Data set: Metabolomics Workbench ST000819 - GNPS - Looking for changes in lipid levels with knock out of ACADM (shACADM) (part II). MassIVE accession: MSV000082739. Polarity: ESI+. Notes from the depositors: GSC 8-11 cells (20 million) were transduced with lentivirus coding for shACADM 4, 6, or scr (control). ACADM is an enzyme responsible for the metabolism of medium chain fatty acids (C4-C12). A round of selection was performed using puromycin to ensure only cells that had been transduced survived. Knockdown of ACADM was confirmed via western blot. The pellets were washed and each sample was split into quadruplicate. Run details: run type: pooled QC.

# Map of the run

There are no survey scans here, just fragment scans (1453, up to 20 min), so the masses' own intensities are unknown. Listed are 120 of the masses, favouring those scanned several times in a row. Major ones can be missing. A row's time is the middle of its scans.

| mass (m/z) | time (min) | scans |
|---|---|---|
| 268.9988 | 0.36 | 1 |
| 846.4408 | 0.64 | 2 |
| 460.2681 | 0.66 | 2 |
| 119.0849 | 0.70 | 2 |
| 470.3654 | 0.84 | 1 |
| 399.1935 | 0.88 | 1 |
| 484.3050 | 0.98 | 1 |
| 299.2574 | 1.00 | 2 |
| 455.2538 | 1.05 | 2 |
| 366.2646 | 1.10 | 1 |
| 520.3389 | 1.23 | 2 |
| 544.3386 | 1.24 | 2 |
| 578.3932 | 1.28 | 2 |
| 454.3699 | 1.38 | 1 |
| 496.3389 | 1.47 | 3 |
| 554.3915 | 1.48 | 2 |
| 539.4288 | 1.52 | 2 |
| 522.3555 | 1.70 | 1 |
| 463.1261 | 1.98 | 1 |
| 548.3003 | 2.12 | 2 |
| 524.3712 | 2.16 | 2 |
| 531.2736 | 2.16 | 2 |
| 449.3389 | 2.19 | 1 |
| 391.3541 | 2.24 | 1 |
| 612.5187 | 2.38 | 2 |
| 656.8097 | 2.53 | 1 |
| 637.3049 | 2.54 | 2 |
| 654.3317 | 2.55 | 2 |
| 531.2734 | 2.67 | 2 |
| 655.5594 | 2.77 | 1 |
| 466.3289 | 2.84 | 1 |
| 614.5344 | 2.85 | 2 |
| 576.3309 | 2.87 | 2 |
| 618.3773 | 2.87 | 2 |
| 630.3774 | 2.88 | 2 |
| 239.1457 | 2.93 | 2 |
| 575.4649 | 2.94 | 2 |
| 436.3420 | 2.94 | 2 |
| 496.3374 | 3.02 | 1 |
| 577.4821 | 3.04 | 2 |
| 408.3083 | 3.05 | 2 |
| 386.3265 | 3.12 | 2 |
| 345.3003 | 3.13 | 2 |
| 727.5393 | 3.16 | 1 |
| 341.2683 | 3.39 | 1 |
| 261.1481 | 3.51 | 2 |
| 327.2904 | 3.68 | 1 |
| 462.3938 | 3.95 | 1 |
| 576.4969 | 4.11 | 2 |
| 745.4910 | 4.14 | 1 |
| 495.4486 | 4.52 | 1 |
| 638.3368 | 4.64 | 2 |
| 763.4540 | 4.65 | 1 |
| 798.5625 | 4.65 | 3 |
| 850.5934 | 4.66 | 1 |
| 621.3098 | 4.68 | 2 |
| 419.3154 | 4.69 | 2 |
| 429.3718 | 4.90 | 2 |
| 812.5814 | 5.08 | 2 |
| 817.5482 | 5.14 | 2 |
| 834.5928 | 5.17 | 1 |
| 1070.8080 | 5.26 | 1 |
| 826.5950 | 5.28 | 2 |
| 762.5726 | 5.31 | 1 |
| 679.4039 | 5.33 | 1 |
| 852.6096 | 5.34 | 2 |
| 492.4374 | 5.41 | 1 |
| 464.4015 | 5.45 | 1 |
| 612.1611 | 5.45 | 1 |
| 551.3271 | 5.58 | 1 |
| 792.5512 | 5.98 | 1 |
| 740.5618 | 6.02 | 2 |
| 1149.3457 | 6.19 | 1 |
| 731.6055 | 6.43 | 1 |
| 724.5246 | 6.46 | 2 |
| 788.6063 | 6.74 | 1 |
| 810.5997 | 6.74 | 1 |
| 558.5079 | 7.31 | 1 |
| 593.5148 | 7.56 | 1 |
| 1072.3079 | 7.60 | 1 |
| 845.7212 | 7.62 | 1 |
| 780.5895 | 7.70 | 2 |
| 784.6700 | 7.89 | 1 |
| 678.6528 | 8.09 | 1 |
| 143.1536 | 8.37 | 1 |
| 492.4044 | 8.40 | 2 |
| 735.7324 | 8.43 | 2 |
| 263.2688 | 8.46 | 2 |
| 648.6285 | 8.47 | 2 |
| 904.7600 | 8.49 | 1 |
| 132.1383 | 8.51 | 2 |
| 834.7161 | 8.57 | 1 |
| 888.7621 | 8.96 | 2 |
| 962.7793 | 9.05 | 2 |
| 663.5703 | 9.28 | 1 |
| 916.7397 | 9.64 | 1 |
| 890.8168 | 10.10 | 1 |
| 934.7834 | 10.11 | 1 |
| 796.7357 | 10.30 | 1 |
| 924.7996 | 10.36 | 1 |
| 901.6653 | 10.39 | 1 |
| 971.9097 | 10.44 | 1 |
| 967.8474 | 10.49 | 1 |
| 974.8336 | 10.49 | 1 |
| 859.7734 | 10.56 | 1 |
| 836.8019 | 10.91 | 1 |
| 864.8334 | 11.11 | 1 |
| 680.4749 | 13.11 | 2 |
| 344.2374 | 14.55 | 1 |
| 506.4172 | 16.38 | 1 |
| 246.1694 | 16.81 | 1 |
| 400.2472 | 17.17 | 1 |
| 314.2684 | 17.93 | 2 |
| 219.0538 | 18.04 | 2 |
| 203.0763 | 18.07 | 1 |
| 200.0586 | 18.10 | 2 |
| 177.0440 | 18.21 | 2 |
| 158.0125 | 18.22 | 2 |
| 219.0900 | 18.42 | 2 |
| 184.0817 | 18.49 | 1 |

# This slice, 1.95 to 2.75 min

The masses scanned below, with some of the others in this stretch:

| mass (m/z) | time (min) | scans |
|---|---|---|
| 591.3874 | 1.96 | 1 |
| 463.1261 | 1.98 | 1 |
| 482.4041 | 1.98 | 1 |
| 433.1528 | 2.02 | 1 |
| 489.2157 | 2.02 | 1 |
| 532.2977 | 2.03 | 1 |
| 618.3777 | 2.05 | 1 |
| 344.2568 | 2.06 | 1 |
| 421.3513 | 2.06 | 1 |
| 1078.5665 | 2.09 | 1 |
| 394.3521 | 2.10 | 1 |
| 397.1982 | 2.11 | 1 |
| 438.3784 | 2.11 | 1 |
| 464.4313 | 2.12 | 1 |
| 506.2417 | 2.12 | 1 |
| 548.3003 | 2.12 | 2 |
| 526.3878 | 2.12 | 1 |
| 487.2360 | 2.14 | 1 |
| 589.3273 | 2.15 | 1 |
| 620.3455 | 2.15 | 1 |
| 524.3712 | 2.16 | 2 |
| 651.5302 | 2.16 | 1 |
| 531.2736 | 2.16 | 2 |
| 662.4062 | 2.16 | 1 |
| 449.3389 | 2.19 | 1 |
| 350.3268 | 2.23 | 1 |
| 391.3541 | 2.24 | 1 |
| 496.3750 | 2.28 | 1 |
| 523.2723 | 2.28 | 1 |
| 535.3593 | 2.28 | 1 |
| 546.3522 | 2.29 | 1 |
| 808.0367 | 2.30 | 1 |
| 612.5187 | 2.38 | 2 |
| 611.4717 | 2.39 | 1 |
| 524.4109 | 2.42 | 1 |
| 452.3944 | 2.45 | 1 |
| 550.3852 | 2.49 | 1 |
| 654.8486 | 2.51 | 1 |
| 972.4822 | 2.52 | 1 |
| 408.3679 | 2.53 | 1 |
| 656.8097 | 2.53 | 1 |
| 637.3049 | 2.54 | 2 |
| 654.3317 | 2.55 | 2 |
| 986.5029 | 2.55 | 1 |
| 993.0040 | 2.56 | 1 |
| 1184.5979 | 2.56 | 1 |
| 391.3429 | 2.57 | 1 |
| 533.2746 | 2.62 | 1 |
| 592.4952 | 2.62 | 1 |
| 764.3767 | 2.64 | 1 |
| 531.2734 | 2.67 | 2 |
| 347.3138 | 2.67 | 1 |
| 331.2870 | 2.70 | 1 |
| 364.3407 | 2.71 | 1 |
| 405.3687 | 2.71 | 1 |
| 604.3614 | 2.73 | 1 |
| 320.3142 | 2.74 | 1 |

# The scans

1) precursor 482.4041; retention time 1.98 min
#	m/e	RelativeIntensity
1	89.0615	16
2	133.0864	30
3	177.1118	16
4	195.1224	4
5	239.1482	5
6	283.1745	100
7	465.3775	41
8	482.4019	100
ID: Mass differences fit NH3 to 465.3775. Fragments with one fitting formula: 133.0864 C6H13O3+.

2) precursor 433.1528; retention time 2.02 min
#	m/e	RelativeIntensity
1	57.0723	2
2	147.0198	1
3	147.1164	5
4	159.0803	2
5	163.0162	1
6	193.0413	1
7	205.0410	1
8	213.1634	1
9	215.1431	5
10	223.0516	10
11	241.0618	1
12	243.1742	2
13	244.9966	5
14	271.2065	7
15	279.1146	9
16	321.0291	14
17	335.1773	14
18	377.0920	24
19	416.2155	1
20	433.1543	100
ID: Mass differences fit C4H8 to 377.0920, H3PO4 to 335.1773. Fragments with one fitting formula: 147.1164 C11H15+.

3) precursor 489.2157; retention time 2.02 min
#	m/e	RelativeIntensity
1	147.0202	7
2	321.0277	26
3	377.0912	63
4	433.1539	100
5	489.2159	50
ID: Ion formula probably C23H39O7P2+. Another ion of the same compound would help confirm this. Estimated probability 0.63.
Peak assignments:
- m/z 489.2159 C23H39O7P2+ precursor
- m/z 433.1539 C19H31O7P2+ (C4H8 lost)
- m/z 377.0912 C15H23O7P2+
- m/z 321.0277 C11H15O7P2+
- m/z 147.0202 C5H8O3P+

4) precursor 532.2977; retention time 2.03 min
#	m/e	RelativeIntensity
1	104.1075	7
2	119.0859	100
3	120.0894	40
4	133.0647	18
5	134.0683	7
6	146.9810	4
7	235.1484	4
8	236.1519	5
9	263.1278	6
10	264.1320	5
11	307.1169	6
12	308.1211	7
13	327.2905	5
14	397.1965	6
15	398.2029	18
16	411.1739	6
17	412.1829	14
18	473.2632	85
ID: Fragments with one fitting formula: 119.0859 C9H11+, 104.1075 C5H14NO+.

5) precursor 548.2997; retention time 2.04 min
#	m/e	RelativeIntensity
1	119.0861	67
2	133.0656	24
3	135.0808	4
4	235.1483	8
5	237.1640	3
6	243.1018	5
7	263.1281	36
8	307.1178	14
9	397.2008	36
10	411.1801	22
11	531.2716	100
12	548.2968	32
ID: Likely formula C33H38O6 ([M+NH4]+, ion C33H42NO6+). Estimated probability 0.89.
Peak assignments:
- m/z 548.2968 C33H42NO6+ precursor
- m/z 531.2716 C33H39O6+ (NH3 lost)
- m/z 411.1801 C24H27O6+
- m/z 397.2008 C24H29O5+
- m/z 307.1178 C16H19O6+
- m/z 263.1281 C15H19O4+
- m/z 243.1018 C15H15O3+
- m/z 235.1483 C18H19+
- m/z 133.0656 C9H9O+
- m/z 119.0861 C9H11+

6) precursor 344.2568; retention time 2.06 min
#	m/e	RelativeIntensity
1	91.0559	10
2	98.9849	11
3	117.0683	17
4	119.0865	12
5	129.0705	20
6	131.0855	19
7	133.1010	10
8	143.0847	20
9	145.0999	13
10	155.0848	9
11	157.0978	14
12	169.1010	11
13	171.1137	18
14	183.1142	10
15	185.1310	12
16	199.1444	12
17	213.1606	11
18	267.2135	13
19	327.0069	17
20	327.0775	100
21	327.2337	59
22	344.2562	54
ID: Fragments with one fitting formula: 169.1010 C13H13+, 155.0848 C12H11+, 143.0847 C11H11+, 133.1010 C10H13+, 131.0855 C10H11+, 129.0705 C10H9+.

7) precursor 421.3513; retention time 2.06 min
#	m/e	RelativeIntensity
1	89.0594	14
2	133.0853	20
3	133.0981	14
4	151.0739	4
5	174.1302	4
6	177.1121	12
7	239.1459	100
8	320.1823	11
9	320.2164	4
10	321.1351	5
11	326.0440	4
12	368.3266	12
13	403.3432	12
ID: Ion formula probably C23H49O6+.

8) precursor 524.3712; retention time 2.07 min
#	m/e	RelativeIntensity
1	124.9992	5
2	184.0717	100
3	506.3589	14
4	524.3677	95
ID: The ion is C26H55NO7P+. This scan alone may not settle the call.

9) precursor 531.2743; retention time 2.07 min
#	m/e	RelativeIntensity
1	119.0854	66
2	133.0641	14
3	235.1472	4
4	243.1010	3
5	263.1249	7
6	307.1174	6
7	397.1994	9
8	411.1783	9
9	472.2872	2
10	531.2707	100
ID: Elutes with scan 5, and together they fit one molecule, C33H38O6, as [M+NH4]+ there and [M+H]+ here. So this ion is probably C33H39O6+.
Peak assignments:
- m/z 531.2707 C33H39O6+ precursor
- m/z 411.1783 C24H27O6+
- m/z 397.1994 C24H29O5+
- m/z 307.1174 C16H19O6+
- m/z 243.1010 C15H15O3+
- m/z 235.1472 C18H19+
- m/z 133.0641 C9H9O+
- m/z 119.0854 C9H11+

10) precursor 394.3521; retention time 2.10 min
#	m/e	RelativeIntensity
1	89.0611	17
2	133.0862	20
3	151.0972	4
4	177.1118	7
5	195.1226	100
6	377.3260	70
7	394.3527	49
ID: Likely formula C21H44O5 ([M+NH4]+, ion C21H48NO5+). Estimated probability 0.95. Likely class: Organooxygen compounds.
Structure candidates for C21H44O5 [M+NH4]+, most likely first:
- 2-[2-[2-(2-tridecoxyethoxy)ethoxy]ethoxy]ethanol, CCCCCCCCCCCCCOCCOCCOCCOCCO, p=26%
- 2-[2-[2-[2-(11-methyldodecoxy)ethoxy]ethoxy]ethoxy]ethanol, CC(C)CCCCCCCCCCOCCOCCOCCOCCO, p=3%
- none of these, p=71%
Peak assignments:
- m/z 394.3527 C21H48NO5+ precursor
- m/z 377.3260 C21H45O5+ (NH3 lost)
- m/z 195.1226 C8H19O5+
- m/z 151.0972 C6H15O4+

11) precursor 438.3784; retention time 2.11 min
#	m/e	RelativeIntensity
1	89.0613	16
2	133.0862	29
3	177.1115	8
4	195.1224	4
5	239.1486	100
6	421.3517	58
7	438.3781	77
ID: Likely formula C23H48O6 ([M+NH4]+, ion C23H52NO6+). Estimated probability 0.98. Likely class: Organooxygen compounds.
Structure candidates for C23H48O6 [M+NH4]+, most likely first:
- 2-[2-[2-[2-(2-tridecoxyethoxy)ethoxy]ethoxy]ethoxy]ethanol, CCCCCCCCCCCCCOCCOCCOCCOCCOCCO, p=20%
- CCCCCCCCCCCC(C)OCCOCCOCCOCCOCCO (in silico), p=8%
- CC(C)CC(C)CCCC(C)CCOCCOCCOCCOCCOCCO, p=3%
- none of these, p=69%
Peak assignments:
- m/z 438.3781 C23H52NO6+ precursor
- m/z 421.3517 C23H49O6+ (NH3 lost)
- m/z 239.1486 C10H23O6+
- m/z 195.1224 C8H19O5+

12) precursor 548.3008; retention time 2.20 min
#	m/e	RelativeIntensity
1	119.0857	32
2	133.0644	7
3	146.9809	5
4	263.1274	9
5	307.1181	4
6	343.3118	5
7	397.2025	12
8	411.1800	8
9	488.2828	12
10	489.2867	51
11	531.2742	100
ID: Ion formula probably C33H42NO6+. This scan alone may not settle the call. Estimated probability 0.82.
Peak assignments:
- m/z 531.2742 C33H39O6+ (NH3 lost)
- m/z 489.2867 C31H39NO4+•
- m/z 411.1800 C24H27O6+
- m/z 397.2025 C24H29O5+
- m/z 307.1181 C16H19O6+
- m/z 263.1274 C15H19O4+
- m/z 133.0644 C9H9O+
- m/z 119.0857 C9H11+

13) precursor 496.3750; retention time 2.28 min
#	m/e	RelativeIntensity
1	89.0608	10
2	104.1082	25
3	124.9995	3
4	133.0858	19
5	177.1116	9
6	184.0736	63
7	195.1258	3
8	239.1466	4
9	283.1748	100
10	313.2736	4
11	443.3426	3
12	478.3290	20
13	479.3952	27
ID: Ion formula probably C25H55NO6P+.

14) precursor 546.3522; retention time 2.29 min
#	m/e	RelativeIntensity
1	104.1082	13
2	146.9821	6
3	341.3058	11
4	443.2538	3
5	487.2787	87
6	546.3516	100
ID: LPC 18:0, C26H54NO7P, [M+Na]+ (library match). Compound class: lysophosphatidylcholine.
Peak assignments:
- m/z 546.3516 C26H54NNaO7P+ precursor
- m/z 487.2787 C23H45NaO7P+ (C3H9N lost)
- m/z 443.2538 C21H41NaO6P+
- m/z 341.3058 C21H41O3+
- m/z 146.9821 C2H5NaO4P+

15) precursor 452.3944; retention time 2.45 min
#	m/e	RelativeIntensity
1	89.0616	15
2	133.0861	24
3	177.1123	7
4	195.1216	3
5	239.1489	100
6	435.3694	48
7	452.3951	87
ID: Likely formula C24H50O6 ([M+NH4]+, ion C24H54NO6+). Estimated probability 0.98. Likely class: Organooxygen compounds.
Structure candidates for C24H50O6 [M+NH4]+, most likely first:
- CCCCCCCCCCCCCCOCCOCCOCCOCCOCCO, p=43%
- CCCCCCCCCCCCC(C)OCCOCCOCCOCCOCCO (in silico), p=5%
- none of these, p=52%
Peak assignments:
- m/z 452.3951 C24H54NO6+ precursor
- m/z 435.3694 C24H51O6+ (NH3 lost)
- m/z 239.1489 C10H23O6+

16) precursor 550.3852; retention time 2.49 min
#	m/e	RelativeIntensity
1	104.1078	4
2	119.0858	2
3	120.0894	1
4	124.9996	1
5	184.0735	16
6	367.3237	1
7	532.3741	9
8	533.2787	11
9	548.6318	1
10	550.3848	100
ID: [M+H]+ of LPC 20:1, C28H56NO7P (rule-based lipid annotation).
Peak assignments:
- m/z 550.3848 C28H57NO7P+ precursor
- m/z 532.3741 C28H55NO6P+ (H2O lost)
- m/z 184.0735 C5H15NO4P+
- m/z 119.0858 C9H11+
- m/z 104.1078 C5H14NO+

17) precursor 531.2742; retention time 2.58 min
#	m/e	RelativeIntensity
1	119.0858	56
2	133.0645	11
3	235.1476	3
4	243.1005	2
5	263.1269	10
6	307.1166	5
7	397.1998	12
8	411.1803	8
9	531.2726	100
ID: Ion formula probably C33H39O6+. Another ion of the same compound would help confirm this. Estimated probability 0.67.
Peak assignments:
- m/z 531.2726 C33H39O6+ precursor
- m/z 411.1803 C24H27O6+
- m/z 397.1998 C24H29O5+
- m/z 307.1166 C16H19O6+
- m/z 263.1269 C15H19O4+
- m/z 235.1476 C18H19+
- m/z 133.0645 C9H9O+
- m/z 119.0858 C9H11+

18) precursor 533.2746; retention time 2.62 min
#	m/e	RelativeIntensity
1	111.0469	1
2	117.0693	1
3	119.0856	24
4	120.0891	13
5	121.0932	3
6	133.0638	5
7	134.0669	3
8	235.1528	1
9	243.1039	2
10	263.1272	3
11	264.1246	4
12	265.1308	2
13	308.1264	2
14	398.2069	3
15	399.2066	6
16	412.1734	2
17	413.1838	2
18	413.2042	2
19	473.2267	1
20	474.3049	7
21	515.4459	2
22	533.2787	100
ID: Fragments with one fitting formula: 119.0856 C9H11+, 117.0693 C9H9+.

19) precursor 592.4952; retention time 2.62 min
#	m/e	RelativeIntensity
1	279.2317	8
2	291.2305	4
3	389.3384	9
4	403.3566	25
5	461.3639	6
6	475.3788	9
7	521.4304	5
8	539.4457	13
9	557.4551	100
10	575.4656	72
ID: Likely formula C36H62O5 ([M+NH4]+, ion C36H66NO5+). Estimated probability 0.93.
Peak assignments:
- m/z 575.4656 C36H63O5+ (NH3 lost)
- m/z 557.4551 C36H61O4+ (H2O + NH3 lost)
- m/z 539.4457 C36H59O3+ (2 H2O + NH3 lost)
- m/z 475.3788 C30H51O4+
- m/z 461.3639 C29H49O4+
- m/z 403.3566 C27H47O2+
- m/z 291.2305 C19H31O2+
- m/z 279.2317 C18H31O2+

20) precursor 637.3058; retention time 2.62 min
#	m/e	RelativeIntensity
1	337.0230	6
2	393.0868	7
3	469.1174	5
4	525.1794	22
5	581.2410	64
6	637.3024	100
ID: Ion formula probably C33H51O8P2+. Another ion of the same compound would help confirm this. Estimated probability 0.76.
Peak assignments:
- m/z 637.3024 C33H51O8P2+ precursor
- m/z 581.2410 C29H43O8P2+ (C4H8 lost)
- m/z 525.1794 C25H35O8P2+
- m/z 469.1174 C21H27O8P2+
- m/z 393.0868 C15H23O8P2+
- m/z 337.0230 C11H15O8P2+

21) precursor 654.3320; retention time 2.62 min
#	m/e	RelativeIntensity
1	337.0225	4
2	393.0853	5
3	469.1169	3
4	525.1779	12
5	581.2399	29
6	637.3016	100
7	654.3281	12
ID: Likely formula C33H50O8P2 ([M+NH4]+, ion C33H54NO8P2+).

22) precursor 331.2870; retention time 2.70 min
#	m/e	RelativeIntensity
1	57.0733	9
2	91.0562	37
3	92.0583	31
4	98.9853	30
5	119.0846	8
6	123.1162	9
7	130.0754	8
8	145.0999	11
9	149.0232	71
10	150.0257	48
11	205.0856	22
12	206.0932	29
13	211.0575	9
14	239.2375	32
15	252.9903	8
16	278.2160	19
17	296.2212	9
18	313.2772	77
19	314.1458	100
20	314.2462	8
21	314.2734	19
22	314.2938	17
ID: Mass differences fit H2O to 313.2772. Fragments with one fitting formula: 123.1162 C9H15+, 119.0846 C9H11+.

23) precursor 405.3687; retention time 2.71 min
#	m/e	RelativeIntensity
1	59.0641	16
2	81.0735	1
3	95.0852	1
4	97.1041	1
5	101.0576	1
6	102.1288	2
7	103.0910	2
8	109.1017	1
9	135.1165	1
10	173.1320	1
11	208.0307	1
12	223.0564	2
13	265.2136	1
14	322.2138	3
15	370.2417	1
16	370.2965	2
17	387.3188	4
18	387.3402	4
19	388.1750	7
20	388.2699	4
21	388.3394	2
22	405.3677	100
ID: The ion is C22H49N2O4+. Another ion of the same compound would help confirm this.

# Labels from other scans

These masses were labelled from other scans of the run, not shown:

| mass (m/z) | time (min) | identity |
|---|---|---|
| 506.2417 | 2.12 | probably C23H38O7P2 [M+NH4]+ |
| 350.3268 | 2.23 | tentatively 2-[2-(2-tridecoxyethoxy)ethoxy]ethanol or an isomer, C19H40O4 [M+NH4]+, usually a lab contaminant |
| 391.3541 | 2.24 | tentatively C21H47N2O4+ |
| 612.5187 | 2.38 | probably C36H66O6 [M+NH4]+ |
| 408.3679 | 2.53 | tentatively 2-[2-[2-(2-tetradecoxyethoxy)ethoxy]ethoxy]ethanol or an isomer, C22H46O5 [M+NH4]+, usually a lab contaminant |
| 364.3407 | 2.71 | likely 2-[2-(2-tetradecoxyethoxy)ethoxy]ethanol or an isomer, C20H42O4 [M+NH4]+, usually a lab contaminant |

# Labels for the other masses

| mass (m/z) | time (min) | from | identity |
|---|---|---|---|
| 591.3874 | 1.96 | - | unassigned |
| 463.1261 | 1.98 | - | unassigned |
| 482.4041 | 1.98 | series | probably an ethoxylated polymer, in a series with steps of C2H4O |
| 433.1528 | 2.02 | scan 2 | unassigned |
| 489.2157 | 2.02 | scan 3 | tentatively C23H39O7P2+ |
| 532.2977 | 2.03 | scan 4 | unassigned |
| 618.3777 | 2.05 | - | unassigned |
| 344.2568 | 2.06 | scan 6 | unassigned |
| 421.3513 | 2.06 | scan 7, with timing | probably [M+H]+ of the molecule that gives 438.3784 (C23H48O6), in a PEG-type series, so probably a contaminant |
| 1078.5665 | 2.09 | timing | probably [2M+NH4]+ of the molecule that gives 548.3003 (C33H38O6) |
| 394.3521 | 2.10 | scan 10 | probably C21H44O5 [M+NH4]+, in a PEG-type series, so probably a contaminant |
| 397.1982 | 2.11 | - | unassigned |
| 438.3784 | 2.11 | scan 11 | probably C23H48O6 [M+NH4]+, in a PEG-type series, so probably a contaminant |
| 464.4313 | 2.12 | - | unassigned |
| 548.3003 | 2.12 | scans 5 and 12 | probably C33H38O6 [M+NH4]+ |
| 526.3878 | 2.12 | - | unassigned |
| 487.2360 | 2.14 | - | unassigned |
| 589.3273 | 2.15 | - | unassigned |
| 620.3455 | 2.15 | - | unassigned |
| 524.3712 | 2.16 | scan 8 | probably C26H55NO7P+ |
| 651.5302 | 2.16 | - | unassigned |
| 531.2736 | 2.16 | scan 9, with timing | probably [M+H]+ of the molecule that gives 548.3003 (C33H38O6) |
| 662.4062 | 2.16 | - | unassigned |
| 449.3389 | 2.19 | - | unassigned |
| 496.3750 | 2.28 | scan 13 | tentatively C25H55NO6P+ |
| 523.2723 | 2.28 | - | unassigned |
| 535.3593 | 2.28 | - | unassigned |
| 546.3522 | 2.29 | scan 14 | putatively LPC 18:0, C26H54NO7P [M+Na]+ |
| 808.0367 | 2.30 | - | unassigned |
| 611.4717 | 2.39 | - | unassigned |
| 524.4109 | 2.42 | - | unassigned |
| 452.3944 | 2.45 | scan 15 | probably C24H50O6 [M+NH4]+ |
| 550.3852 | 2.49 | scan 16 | LPC 20:1, C28H56NO7P [M+H]+ |
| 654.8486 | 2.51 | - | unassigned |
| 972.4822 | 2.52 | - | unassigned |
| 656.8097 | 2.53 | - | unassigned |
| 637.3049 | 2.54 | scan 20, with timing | probably [M+H]+ of the molecule that gives 654.3317 (C33H50O8P2) |
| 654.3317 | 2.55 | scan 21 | probably C33H50O8P2 [M+NH4]+ |
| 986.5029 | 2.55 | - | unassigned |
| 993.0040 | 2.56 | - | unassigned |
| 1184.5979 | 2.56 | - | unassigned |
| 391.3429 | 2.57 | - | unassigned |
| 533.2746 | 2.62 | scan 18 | unassigned |
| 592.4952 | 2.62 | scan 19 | probably C36H62O5 [M+NH4]+ |
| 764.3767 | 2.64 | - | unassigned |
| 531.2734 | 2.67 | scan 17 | tentatively C33H39O6+ |
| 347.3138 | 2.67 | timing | probably [M+H]+ of the molecule that gives 364.3407 (likely 2-[2-(2-tetradecoxyethoxy)ethoxy]ethanol or an isomer), usually a lab contaminant |
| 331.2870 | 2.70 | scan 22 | unassigned |
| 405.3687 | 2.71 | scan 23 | probably C22H49N2O4+ |
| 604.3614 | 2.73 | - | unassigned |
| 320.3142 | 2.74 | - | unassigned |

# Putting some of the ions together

- At 2.11 min, 2 masses probably come from one molecule, C23H48O6, in a PEG-type series, so probably a contaminant: 438.3784 [M+NH4]+ and 421.3513 [M+H]+.
- At 2.12 min, 3 masses probably come from one molecule, C33H38O6: 548.3003 [M+NH4]+, 531.2736 [M+H]+ and 1078.5665 [2M+NH4]+.
- At 2.55 min, 2 masses probably come from one molecule, C33H50O8P2: 654.3317 [M+NH4]+ and 637.3049 [M+H]+.
- At 2.71 min, 2 masses probably come from one molecule, likely 2-[2-(2-tetradecoxyethoxy)ethoxy]ethanol or an isomer (C20H42O4), usually a lab contaminant: 364.3407 [M+NH4]+ and 347.3138 [M+H]+.